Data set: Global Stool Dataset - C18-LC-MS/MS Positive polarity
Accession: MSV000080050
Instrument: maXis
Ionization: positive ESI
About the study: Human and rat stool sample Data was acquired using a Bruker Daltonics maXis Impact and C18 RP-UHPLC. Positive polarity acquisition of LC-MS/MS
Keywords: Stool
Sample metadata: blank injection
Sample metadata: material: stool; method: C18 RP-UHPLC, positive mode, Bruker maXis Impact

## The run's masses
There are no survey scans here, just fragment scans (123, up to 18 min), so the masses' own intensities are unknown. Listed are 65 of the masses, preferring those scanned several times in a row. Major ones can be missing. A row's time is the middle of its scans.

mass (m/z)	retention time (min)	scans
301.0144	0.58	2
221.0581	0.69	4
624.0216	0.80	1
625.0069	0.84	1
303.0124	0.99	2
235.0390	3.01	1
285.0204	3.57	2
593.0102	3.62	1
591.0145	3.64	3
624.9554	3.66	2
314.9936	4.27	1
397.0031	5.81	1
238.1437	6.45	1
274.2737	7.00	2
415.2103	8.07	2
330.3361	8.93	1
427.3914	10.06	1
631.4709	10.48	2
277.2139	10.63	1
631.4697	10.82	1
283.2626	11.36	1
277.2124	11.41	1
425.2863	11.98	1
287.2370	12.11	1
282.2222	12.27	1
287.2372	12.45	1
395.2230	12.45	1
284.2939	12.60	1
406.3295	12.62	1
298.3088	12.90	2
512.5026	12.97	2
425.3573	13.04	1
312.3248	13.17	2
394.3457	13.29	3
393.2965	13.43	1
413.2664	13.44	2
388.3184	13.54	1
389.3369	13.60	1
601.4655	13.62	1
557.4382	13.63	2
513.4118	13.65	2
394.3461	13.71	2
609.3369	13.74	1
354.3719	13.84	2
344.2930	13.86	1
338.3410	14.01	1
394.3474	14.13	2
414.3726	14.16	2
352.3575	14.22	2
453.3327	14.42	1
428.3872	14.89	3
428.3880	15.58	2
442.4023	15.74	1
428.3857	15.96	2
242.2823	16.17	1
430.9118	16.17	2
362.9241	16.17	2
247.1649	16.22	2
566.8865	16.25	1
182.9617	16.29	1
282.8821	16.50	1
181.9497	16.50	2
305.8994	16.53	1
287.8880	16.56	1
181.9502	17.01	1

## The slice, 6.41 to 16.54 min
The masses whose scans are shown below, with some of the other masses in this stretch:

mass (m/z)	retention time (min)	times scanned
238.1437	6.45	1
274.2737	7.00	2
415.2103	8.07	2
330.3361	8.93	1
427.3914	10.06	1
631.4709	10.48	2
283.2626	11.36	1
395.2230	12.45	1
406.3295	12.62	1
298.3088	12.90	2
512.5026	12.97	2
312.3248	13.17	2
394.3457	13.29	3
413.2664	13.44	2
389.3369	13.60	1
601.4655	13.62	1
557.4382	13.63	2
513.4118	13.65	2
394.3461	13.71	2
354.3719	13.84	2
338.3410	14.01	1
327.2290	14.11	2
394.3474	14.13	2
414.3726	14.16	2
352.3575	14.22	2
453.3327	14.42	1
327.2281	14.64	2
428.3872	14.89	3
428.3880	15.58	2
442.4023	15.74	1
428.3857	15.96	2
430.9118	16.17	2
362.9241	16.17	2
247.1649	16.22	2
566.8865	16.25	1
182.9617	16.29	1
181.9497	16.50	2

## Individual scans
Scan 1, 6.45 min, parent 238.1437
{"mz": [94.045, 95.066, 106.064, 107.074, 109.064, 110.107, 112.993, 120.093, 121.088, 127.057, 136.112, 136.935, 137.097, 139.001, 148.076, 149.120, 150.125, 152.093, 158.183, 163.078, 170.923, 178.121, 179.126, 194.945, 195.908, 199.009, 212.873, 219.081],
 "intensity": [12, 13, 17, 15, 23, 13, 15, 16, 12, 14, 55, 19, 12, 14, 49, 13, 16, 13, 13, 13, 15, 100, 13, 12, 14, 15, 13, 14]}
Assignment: Best ion formula, uncertain: C13H20NO3+.

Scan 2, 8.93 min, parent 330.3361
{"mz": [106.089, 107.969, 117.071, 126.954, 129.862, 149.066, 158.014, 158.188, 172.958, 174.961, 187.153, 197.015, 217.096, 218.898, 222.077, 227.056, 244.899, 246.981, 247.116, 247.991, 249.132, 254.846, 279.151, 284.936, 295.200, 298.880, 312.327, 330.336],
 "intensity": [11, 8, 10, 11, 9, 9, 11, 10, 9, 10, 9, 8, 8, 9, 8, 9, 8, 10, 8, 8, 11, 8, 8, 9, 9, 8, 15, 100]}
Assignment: Best ion formula, uncertain: C20H44NO2+.

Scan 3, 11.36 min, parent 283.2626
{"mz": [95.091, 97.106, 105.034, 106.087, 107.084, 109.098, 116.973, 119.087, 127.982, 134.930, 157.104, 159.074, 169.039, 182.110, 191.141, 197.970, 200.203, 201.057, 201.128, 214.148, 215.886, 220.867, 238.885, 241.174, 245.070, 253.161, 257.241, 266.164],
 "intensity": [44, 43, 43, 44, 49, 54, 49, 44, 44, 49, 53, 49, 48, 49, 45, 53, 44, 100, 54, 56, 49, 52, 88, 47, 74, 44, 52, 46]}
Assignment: Best ion formula, uncertain: C18H35O2+. Some main peaks are unassigned, so the spectrum may be mixed.

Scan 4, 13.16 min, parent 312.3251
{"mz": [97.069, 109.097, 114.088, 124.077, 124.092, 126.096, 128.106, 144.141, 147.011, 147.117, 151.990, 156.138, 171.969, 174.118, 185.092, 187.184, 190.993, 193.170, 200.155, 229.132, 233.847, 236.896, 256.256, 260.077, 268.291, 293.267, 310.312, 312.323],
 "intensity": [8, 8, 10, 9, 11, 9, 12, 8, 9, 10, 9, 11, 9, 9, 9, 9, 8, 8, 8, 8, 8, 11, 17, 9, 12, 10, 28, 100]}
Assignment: Best ion formula, uncertain: C20H42NO+. A better scan would help confirm this.

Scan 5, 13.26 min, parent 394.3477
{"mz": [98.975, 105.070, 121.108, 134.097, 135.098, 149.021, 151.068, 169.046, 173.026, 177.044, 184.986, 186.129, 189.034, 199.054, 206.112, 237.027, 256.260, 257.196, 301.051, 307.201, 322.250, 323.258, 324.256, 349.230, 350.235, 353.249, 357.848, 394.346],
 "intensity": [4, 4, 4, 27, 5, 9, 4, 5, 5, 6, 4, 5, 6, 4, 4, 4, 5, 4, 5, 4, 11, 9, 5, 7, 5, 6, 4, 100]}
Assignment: Best ion formula, uncertain: C28H44N+. The call may need more than this one scan.

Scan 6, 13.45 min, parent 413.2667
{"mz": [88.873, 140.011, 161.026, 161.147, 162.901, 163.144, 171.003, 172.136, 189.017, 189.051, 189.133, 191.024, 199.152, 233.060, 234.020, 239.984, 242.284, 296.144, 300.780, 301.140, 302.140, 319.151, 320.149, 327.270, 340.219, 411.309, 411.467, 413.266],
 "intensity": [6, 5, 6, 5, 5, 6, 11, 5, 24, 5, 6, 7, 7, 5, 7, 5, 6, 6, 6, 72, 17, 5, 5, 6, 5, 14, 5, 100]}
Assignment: [M+Na]+ of C24H38O4; a weak lead is Dioctyl Phthalate, CCCCCCCCOC(=O)c1ccccc1C(=O)OCCCCCCCC or something close to it. Likely class: Benzene and substituted derivatives.
Annotated peaks: 189.051 C9H10NaO3+; 301.140 C16H22NaO4+ (loss of C8H16); 327.270 C23H35O+ (loss of CH3NaO3); 413.266 C24H38NaO4+ (precursor)

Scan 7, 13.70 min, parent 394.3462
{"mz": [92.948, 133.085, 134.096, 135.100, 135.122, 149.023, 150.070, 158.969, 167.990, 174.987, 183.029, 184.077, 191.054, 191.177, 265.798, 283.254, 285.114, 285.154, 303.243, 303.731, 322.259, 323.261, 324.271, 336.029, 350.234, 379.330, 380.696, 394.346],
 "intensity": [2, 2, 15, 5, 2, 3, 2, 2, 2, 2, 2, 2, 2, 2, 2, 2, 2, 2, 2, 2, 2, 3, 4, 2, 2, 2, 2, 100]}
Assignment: [M+H]+ of C28H43N, probably DODPA, CC(C)(C)CC(C)(C)c1ccc(Nc2ccc(C(C)(C)CC(C)(C)C)cc2)cc1.

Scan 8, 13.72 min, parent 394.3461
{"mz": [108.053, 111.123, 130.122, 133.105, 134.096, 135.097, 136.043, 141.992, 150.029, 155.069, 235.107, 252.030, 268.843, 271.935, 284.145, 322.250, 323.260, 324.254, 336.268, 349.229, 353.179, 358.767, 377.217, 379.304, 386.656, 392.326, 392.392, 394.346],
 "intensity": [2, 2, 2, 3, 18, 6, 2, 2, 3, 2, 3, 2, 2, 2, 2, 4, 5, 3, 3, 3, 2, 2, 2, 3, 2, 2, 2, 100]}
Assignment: The ion is C28H44N+. A better scan would help confirm this.

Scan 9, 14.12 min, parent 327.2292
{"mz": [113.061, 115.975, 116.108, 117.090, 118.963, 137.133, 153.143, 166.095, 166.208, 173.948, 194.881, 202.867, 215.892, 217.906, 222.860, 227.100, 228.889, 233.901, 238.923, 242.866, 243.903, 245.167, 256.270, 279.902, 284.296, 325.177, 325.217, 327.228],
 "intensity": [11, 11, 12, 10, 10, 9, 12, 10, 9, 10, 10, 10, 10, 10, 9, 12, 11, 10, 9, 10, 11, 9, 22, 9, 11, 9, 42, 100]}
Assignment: Best ion formula, uncertain: C22H31O2+. A better scan would help confirm this.

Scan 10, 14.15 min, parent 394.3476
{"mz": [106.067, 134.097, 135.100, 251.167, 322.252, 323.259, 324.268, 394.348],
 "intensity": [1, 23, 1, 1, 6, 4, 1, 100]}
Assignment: [M+H]+ of C28H43N, probably DODPA, CC(C)(C)CC(C)(C)c1ccc(Nc2ccc(C(C)(C)CC(C)(C)C)cc2)cc1.
Chance of each structure for C28H43N [M+H]+: DODPA, CC(C)(C)CC(C)(C)c1ccc(Nc2ccc(C(C)(C)CC(C)(C)C)cc2)cc1 0.71; CCCCCC(C)(C)c1ccc(Nc2ccc(C(C)(C)CCCCC)cc2)cc1 0.12; CCC(C)(C)C(C)(C)c1ccc(Nc2ccc(C(C)(C)C(C)(C)CC)cc2)cc1 0.04; none of these 0.13
Annotated peaks: 134.097 C9H12N+; 322.252 C23H32N+ (loss of C5H12); 394.348 C28H44N+ (precursor)

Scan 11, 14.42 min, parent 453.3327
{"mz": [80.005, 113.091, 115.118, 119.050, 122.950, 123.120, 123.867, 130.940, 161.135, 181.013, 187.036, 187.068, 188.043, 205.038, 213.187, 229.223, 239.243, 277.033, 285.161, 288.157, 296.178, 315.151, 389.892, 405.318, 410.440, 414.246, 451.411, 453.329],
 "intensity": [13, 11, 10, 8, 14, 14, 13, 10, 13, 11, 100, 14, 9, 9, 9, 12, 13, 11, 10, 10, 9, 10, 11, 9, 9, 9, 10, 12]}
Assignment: Best ion formula, uncertain: C30H45O3+. A better scan would help confirm this. Some main peaks are unassigned, so the spectrum may be mixed.

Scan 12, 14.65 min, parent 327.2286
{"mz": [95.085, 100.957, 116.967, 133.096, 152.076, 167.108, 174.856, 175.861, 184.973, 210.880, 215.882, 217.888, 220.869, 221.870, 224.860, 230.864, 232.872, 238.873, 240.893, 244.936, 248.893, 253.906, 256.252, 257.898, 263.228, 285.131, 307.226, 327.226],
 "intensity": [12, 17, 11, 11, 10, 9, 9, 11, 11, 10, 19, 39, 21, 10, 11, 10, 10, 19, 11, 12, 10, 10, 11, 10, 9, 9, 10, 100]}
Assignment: Low-mass fragments fit 133.096 C5H13N2O2+, 95.085 C7H11+.

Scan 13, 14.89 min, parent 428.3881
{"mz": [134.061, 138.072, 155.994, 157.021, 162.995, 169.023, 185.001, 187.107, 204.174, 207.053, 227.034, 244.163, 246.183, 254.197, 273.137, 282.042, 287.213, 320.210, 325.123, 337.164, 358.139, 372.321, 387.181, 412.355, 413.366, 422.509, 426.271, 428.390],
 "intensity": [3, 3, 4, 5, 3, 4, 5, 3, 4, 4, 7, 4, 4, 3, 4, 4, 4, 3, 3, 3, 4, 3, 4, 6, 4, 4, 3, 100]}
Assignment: Best ion formula, uncertain: C29H50NO+.

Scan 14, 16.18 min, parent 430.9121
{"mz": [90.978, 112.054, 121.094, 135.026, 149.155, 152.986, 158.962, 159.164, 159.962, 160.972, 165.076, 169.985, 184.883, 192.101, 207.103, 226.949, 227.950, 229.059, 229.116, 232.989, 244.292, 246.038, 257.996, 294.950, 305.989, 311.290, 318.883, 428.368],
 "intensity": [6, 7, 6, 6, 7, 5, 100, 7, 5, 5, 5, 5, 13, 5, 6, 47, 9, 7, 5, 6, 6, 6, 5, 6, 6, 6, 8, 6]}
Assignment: Reads as salt cluster ion. A better scan would help confirm this.

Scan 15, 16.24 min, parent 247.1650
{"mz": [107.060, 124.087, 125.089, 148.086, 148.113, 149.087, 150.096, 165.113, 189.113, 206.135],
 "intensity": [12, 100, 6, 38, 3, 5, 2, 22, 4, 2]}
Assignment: Best ion formula, uncertain: C12H19N6+.
Annotated peaks: 107.060 C6H7N2+ (loss of C6H12N4); 124.087 C6H10N3+ (loss of C6H9N3); 148.086 C8H10N3+ (loss of C4H9N3); 165.113 C8H13N4+ (loss of C4H6N2)

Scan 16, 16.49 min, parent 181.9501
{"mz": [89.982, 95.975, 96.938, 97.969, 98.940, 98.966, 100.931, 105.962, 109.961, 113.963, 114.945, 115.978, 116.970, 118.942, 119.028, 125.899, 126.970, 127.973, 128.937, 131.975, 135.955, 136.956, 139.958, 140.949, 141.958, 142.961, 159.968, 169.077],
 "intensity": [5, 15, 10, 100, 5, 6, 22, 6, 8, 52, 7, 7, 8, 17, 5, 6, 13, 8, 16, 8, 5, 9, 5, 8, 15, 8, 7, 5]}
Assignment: Reads as inorganic or metal-containing ion.

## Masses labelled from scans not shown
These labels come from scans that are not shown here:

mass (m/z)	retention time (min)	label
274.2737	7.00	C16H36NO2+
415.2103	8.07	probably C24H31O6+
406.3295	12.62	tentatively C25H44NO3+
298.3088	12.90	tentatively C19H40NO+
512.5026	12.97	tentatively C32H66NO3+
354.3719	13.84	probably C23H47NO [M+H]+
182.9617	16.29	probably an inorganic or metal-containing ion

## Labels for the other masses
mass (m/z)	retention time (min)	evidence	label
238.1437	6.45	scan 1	tentatively C13H20NO3+
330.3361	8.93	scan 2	tentatively C20H44NO2+
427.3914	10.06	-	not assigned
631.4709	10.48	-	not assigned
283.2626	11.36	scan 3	tentatively C18H35O2+ (the spectrum may be mixed)
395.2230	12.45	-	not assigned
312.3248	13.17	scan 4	tentatively C20H42NO+
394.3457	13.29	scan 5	tentatively C28H44N+
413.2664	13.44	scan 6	tentatively Dioctyl Phthalate or an isomer, C24H38O4 [M+Na]+, usually a lab contaminant
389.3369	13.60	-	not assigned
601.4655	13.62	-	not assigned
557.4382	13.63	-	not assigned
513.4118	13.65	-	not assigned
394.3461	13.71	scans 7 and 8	likely DODPA, C28H43N [M+H]+, usually a lab contaminant
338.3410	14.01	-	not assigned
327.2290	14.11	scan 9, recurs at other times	tentatively C22H31O2+ (perhaps background, or a peak's tail)
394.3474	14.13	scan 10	likely DODPA, C28H43N [M+H]+, usually a lab contaminant
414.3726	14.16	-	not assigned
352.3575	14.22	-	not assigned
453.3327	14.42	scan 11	tentatively C30H45O3+ (the spectrum may be mixed)
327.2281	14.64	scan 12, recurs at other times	not assigned (perhaps background, or a peak's tail)
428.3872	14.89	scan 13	tentatively C29H50NO+
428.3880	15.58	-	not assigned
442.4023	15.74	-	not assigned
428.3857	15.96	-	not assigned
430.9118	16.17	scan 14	probably a salt cluster ion
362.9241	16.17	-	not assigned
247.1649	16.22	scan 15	tentatively C12H19N6+
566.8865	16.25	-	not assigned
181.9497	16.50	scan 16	probably an inorganic or metal-containing ion